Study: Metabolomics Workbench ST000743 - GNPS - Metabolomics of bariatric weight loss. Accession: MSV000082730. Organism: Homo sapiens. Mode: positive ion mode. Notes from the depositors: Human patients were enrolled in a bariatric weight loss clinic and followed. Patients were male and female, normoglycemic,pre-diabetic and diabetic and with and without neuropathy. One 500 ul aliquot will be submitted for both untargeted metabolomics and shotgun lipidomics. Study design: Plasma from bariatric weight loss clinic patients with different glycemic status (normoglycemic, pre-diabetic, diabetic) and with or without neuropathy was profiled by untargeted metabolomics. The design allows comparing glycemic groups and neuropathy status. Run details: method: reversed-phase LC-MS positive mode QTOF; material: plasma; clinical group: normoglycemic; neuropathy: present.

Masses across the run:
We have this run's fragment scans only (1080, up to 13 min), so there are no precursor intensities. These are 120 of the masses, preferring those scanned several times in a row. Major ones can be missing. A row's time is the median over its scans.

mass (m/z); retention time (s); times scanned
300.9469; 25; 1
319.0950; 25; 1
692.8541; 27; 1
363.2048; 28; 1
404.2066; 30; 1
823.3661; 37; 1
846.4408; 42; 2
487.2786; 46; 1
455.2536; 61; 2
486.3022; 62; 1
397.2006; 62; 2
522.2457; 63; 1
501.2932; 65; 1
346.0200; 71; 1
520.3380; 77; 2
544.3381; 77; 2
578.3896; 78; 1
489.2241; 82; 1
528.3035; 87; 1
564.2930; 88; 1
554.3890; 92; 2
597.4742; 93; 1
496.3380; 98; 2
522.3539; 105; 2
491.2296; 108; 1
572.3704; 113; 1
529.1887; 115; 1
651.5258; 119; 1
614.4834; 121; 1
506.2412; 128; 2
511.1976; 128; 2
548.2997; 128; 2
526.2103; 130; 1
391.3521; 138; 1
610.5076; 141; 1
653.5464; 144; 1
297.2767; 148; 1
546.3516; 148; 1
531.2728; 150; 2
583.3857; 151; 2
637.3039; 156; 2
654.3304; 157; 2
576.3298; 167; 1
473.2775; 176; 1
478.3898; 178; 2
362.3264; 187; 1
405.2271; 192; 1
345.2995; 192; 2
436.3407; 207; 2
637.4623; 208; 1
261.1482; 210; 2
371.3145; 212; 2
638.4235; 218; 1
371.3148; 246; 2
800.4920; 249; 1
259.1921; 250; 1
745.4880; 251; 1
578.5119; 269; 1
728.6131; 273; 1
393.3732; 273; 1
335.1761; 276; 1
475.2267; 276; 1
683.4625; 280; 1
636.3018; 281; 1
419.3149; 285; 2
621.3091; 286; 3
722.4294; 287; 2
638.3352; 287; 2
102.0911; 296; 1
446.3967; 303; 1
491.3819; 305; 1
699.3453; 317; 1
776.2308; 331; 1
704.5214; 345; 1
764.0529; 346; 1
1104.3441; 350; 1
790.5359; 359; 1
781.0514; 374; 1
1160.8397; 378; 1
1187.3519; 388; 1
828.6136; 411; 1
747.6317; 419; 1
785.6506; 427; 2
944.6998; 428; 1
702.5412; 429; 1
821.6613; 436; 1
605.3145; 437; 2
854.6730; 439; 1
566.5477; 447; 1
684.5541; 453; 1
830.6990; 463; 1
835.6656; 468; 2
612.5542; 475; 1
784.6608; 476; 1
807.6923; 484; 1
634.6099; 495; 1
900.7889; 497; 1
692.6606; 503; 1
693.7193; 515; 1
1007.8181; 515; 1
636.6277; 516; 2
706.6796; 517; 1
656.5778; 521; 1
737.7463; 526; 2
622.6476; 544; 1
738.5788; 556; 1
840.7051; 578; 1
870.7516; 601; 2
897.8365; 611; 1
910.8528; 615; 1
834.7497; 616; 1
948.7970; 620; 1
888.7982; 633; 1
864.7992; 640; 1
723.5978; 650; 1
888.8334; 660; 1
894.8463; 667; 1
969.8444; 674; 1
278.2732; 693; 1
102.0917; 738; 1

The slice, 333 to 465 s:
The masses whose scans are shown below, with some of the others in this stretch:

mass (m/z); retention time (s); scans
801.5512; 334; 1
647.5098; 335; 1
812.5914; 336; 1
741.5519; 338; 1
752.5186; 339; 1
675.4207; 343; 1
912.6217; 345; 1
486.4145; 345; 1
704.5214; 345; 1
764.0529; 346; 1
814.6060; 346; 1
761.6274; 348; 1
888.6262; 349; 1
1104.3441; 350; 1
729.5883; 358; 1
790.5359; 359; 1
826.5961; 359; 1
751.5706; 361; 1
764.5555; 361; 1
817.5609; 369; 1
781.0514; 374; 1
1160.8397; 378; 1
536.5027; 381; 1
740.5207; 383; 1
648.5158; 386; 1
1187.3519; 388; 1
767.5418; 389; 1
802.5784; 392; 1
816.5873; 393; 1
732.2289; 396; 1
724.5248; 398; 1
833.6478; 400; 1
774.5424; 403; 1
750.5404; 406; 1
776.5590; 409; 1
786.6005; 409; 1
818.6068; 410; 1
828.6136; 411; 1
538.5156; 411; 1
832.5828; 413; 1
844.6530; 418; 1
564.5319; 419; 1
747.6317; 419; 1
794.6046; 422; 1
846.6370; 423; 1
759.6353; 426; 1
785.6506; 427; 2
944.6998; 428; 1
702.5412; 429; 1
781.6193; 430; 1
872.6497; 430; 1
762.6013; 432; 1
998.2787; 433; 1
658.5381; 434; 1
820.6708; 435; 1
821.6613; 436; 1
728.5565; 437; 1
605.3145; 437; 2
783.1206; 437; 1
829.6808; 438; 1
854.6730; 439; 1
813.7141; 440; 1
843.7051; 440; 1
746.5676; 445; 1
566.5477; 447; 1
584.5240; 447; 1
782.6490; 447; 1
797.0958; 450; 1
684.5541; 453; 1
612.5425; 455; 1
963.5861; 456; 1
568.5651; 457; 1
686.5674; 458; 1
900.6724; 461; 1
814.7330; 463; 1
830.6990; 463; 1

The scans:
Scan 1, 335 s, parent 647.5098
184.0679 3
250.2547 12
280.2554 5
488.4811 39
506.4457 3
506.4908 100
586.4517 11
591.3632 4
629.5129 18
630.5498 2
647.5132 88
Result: Tentatively the lipid PE-Cer 33:1;O2 (C35H71N2O6P, [M+H]+).
Peak formulas, by exact mass:
  488.4811 C33H62NO+
  506.4908 C33H64NO2+ loss of C2H8NO4P
  647.5132 C35H72N2O6P+ precursor

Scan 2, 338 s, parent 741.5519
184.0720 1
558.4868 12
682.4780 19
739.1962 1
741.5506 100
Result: Likely formula C39H79N2O7P ([M+Na]+, ion C39H79N2NaO7P+). Class: Sphingolipids.
Peak formulas, by exact mass:
  682.4780 C36H70NNaO7P+ loss of C3H9N
  741.5506 C39H79N2NaO7P+ precursor

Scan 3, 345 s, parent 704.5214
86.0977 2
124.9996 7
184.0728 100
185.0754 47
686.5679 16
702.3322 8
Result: PC 30:1, C38H74NO8P, [M+H]+; phosphatidylcholine by its class-specific fragments.
Peak formulas, by exact mass:
  124.9996 C2H6O4P+
  184.0728 C5H15NO4P+

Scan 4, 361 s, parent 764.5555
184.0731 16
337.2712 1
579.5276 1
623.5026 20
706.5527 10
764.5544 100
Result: [M+H]+ of PC O-36:6, C44H78NO7P (rule-based lipid annotation).
Peak formulas, by exact mass:
  184.0731 C5H15NO4P+
  706.5527 C42H77NO5P+ loss of C2H2O2
  764.5544 C44H79NO7P+ precursor

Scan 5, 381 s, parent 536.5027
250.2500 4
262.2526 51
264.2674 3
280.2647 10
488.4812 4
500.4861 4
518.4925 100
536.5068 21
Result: Likely formula C34H65NO3 ([M+H]+, ion C34H66NO3+). Class: Sphingolipids.
Peak formulas, by exact mass:
  262.2526 C18H32N+
  280.2647 C18H34NO+
  488.4812 C33H62NO+ loss of CH4O2
  518.4925 C34H64NO2+ loss of H2O
  536.5068 C34H66NO3+ precursor

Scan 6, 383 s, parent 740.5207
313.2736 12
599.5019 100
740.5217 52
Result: Composition C41H75NO8P+; not identified further. Class: Glycerophospholipids.
Peak formulas, by exact mass:
  313.2736 C19H37O3+
  599.5019 C39H67O4+ loss of C2H8NO4P
  740.5217 C41H75NO8P+ precursor

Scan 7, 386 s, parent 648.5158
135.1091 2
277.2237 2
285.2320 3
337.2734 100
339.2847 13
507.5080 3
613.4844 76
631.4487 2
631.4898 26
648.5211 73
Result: Tentative composition C39H70NO6+.
Peak formulas, by exact mass:
  337.2734 C21H37O3+
  613.4844 C39H65O5+ loss of H2O + NH3
  631.4898 C39H67O6+ loss of NH3
  648.5211 C39H70NO6+ precursor

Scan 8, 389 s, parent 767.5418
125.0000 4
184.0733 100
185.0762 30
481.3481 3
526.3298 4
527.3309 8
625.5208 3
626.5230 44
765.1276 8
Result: Composition C43H77NO8P+; not identified further. Class: Glycerophospholipids. The selected precursor is its M+1 isotope peak.

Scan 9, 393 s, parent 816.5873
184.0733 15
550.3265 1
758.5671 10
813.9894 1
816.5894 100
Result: Likely formula C48H82NO7P ([M+H]+, ion C48H83NO7P+). Class: Glycerophospholipids.
Peak formulas, by exact mass:
  184.0733 C5H15NO4P+
  550.3265 C30H49NO6P+
  816.5894 C48H83NO7P+ precursor

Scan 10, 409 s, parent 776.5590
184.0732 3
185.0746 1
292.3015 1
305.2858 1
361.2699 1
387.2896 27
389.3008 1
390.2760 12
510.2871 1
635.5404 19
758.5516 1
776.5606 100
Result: Composition C45H79NO7P+; not identified further. Class: Glycerophospholipids.
Peak formulas, by exact mass:
  184.0732 C5H15NO4P+
  387.2896 C25H39O3+
  390.2760 C20H41NO4P+
  635.5404 C43H71O3+ loss of C2H8NO4P
  758.5516 C45H77NO6P+ loss of H2O
  776.5606 C45H79NO7P+ precursor

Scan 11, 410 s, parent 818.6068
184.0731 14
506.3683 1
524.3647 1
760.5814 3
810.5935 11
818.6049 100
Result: ether phosphatidylcholine; PC O-40:7; C48H84NO7P; [M+H]+.
Peak formulas, by exact mass:
  184.0731 C5H15NO4P+
  760.5814 C46H81O6P+•
  818.6049 C48H85NO7P+ precursor

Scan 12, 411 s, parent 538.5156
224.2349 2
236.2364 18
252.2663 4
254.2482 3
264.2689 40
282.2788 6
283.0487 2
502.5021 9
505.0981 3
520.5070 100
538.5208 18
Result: ceramide; Cer 34:1;O2; C34H67NO3; [M+H]+. Sum composition; the individual chains are not resolved.
Peak formulas, by exact mass:
  236.2364 C16H30N+
  264.2689 C18H34N+
  282.2788 C18H36NO+
  520.5070 C34H66NO2+ loss of H2O
  538.5208 C34H68NO3+ precursor

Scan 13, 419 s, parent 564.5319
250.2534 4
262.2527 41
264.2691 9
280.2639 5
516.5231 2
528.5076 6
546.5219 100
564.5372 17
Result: Tentatively the lipid Cer 36:2;O2 (C36H69NO3, [M+H]+).
Peak formulas, by exact mass:
  250.2534 C17H32N+
  262.2527 C18H32N+
  264.2691 C18H34N+
  280.2639 C18H34NO+
  546.5219 C36H68NO2+ loss of H2O
  564.5372 C36H70NO3+ precursor

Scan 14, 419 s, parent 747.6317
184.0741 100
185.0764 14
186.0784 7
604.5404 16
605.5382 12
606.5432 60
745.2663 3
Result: Lipid: SM 37:0;O2 (C42H87N2O6P, [M+H]+). Only the total of carbons and double bonds is known.
Peak formulas, by exact mass:
  184.0741 C5H15NO4P+
  604.5404 C35H75NO4P+ loss of C7H13NO2

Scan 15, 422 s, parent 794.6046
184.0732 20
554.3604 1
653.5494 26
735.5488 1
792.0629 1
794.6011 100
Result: ether phosphatidylcholine; PC O-38:5; C46H84NO7P; [M+H]+.
Peak formulas, by exact mass:
  184.0732 C5H15NO4P+
  794.6011 C46H85NO7P+ precursor

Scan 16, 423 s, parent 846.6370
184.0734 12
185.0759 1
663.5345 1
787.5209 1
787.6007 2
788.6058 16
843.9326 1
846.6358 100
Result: Lipid: PC O-42:7 (C50H88NO7P, [M+H]+).
Peak formulas, by exact mass:
  184.0734 C5H15NO4P+
  787.6007 C48H84O6P+ loss of C2H5NO
  788.6058 C48H85O6P+•
  846.6358 C50H89NO7P+ precursor

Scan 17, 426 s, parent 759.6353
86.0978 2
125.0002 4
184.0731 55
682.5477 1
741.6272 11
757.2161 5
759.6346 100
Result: Fragments are those of a sphingomyelin. Mass fits SM 38:1;O2, C43H87N2O6P, as [M+H]+. Sum composition; the individual chains are not resolved.
Peak formulas, by exact mass:
  125.0002 C2H6O4P+
  184.0731 C5H15NO4P+
  741.6272 C43H86N2O5P+ loss of H2O
  759.6346 C43H88N2O6P+ precursor

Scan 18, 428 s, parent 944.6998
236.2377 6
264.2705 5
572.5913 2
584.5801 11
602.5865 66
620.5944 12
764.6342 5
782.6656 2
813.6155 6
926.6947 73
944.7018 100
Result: Tentatively the lipid Hex2Cer 40:2;O2 (C52H97NO13, [M+H]+).
Peak formulas, by exact mass:
  236.2377 C16H30N+
  584.5801 C40H74NO+
  602.5865 C40H76NO2+
  620.5944 C40H78NO3+
  926.6947 C52H96NO12+ loss of H2O
  944.7018 C52H98NO13+ precursor

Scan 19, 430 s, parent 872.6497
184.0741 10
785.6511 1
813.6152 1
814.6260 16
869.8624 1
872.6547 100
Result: Level 3: PC O-44:8 | C52H90NO7P | [M+H]+.
Peak formulas, by exact mass:
  184.0741 C5H15NO4P+
  813.6152 C50H86O6P+ loss of C2H5NO
  814.6260 C50H87O6P+•
  872.6547 C52H91NO7P+ precursor

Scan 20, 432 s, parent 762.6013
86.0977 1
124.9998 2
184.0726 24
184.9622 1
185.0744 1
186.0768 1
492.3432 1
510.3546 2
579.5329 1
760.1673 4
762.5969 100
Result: phosphatidylcholine; PC 34:0; C42H84NO8P; [M+H]+. Only the total of carbons and double bonds is known.
Peak formulas, by exact mass:
  124.9998 C2H6O4P+
  184.0726 C5H15NO4P+
  492.3432 C25H51NO6P+
  510.3546 C25H53NO7P+
  762.5969 C42H85NO8P+ precursor

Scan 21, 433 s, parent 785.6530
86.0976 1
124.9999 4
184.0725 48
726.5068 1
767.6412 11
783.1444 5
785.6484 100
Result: Lipid: SM 40:2;O2 (C45H89N2O6P, [M+H]+).
Peak formulas, by exact mass:
  124.9999 C2H6O4P+
  184.0725 C5H15NO4P+
  767.6412 C45H88N2O5P+ loss of H2O
  785.6484 C45H90N2O6P+ precursor

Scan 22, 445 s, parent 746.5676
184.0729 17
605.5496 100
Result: Composition C41H81NO8P+; not identified further. Class: Glycerophospholipids.
Peak formulas, by exact mass:
  184.0729 C5H15NO4P+
  605.5496 C39H73O4+ loss of C2H8NO4P

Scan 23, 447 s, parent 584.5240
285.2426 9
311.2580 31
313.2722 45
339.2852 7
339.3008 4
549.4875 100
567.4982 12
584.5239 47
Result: DG 16:0_16:1, C35H66O5, [M+NH4]+; diacylglycerol by its class-specific fragments. Chain lengths come from the fragments; sn-positions and double-bond positions are open.
Peak formulas, by exact mass:
  285.2426 C17H33O3+
  311.2580 C19H35O3+
  313.2722 C19H37O3+
  549.4875 C35H65O4+ loss of H2O + NH3
  567.4982 C35H67O5+ loss of NH3
  584.5239 C35H70NO5+ precursor

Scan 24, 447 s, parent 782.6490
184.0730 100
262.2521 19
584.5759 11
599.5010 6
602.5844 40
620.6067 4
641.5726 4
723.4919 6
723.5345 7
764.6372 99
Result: Neutral losses: H2O to 764.6372, C6H12O6 to 602.5844.

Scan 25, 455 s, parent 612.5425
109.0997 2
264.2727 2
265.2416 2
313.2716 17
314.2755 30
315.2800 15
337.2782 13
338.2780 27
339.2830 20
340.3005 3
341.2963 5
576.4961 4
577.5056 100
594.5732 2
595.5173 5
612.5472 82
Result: Neutral losses: H2O + NH3 to 577.5056. Formula candidates: C39H70N3O2+ 0.49.

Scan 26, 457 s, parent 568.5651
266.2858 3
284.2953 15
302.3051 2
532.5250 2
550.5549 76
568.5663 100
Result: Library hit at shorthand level: Cer 36:0;O2 | C36H73NO3 | [M+H]+. Sum composition; the individual chains are not resolved. Class: ceramide.
Peak formulas, by exact mass:
  266.2858 C18H36N+
  284.2953 C18H38NO+
  302.3051 C18H40NO2+
  550.5549 C36H72NO2+ loss of H2O
  568.5663 C36H74NO3+ precursor

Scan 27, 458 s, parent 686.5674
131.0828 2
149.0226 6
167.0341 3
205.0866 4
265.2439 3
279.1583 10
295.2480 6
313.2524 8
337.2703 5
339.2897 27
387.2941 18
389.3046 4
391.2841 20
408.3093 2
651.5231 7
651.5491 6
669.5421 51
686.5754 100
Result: Tentative composition C43H76NO5+.
Peak formulas, by exact mass:
  149.0226 C8H5O3+
  167.0341 C8H7O4+
  205.0866 C12H13O3+
  279.1583 C16H23O4+
  313.2524 C22H33O+
  339.2897 C21H39O3+
  389.3046 C25H41O3+
  391.2841 C24H39O4+
  408.3093 C24H42NO4+
  669.5421 C43H73O5+ loss of NH3
  686.5754 C43H76NO5+ precursor

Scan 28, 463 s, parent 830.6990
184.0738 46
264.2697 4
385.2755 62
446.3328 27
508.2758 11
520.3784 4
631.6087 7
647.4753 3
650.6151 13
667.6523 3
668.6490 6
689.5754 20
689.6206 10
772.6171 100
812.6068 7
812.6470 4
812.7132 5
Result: Likely the lipid PC O-40:1 (C48H96NO7P, [M+H]+).
Peak formulas, by exact mass:
  184.0738 C5H15NO4P+
  264.2697 C18H34N+
  385.2755 C25H37O3+
  520.3784 C27H55NO6P+
  689.6206 C41H86O5P+ loss of C7H11NO2
  772.6171 C44H87NO7P+ loss of C4H10

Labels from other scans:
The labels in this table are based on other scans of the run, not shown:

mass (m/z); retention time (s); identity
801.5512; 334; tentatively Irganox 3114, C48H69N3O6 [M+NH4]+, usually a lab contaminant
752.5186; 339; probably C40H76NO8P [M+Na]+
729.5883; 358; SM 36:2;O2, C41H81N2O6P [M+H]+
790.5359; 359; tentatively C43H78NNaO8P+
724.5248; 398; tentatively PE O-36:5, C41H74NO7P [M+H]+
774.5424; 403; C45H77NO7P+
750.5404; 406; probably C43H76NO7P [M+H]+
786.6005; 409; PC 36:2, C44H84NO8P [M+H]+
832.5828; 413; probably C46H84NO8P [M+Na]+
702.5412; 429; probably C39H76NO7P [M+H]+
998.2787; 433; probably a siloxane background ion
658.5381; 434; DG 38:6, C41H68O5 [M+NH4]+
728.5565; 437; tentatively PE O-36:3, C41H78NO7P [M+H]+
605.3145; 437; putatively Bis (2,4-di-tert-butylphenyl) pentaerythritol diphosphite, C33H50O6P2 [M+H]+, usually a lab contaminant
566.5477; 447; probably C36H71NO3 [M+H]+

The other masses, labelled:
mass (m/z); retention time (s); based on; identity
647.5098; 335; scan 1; tentatively PE-Cer 33:1;O2, C35H71N2O6P [M+H]+
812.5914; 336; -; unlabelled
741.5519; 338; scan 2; probably C39H79N2O7P [M+Na]+
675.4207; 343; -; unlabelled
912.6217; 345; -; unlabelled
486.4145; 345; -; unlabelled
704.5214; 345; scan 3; PC 30:1, C38H74NO8P [M+H]+
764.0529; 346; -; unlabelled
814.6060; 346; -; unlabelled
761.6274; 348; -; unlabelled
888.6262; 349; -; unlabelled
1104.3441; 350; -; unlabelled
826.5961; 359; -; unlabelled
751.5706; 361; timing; probably [M+Na]+ of the molecule that gives 729.5883 (SM 36:2;O2)
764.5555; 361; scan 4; PC O-36:6, C44H78NO7P [M+H]+
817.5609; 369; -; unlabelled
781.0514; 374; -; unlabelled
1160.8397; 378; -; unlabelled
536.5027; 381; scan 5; probably C34H65NO3 [M+H]+
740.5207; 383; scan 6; C41H75NO8P+
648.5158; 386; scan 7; tentatively C39H70NO6+
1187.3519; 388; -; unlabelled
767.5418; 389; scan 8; perhaps an isotope peak of C43H77NO8P+
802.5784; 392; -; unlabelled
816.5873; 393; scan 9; probably C48H82NO7P [M+H]+
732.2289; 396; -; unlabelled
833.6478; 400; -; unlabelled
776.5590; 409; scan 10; C45H79NO7P+
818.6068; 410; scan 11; PC O-40:7, C48H84NO7P [M+H]+
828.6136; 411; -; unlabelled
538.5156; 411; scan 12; Cer 34:1;O2, C34H67NO3 [M+H]+
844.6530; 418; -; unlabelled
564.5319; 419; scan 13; tentatively Cer 36:2;O2, C36H69NO3 [M+H]+
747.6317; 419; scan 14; SM 37:0;O2, C42H87N2O6P [M+H]+
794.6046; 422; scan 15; PC O-38:5, C46H84NO7P [M+H]+
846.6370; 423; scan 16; PC O-42:7, C50H88NO7P [M+H]+
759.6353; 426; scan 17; SM 38:1;O2, C43H87N2O6P [M+H]+
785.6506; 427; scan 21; SM 40:2;O2, C45H89N2O6P [M+H]+
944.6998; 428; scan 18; tentatively Hex2Cer 40:2;O2, C52H97NO13 [M+H]+
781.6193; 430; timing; probably [M+Na]+ of the molecule that gives 759.6353 (SM 38:1;O2)
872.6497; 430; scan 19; PC O-44:8, C52H90NO7P [M+H]+
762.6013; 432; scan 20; PC 34:0, C42H84NO8P [M+H]+
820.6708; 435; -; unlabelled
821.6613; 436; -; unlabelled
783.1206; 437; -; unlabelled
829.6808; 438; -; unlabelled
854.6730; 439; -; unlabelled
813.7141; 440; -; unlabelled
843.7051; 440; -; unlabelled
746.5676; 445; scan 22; C41H81NO8P+
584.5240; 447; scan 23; DG 16:0_16:1, C35H66O5 [M+NH4]+
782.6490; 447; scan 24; unlabelled
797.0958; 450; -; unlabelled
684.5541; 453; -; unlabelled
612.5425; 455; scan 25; unlabelled
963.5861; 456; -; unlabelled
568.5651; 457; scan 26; putatively Cer 36:0;O2, C36H73NO3 [M+H]+
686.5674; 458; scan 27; tentatively C43H76NO5+
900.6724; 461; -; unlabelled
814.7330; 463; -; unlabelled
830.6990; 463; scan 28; likely PC O-40:1, C48H96NO7P [M+H]+

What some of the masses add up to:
- At 358 s, 2 masses probably come from one molecule, SM 36:2;O2 (C41H81N2O6P): 729.5883 [M+H]+ and 751.5706 [M+Na]+.
- At 426 s, 2 masses probably come from one molecule, SM 38:1;O2 (C43H87N2O6P): 759.6353 [M+H]+ and 781.6193 [M+Na]+.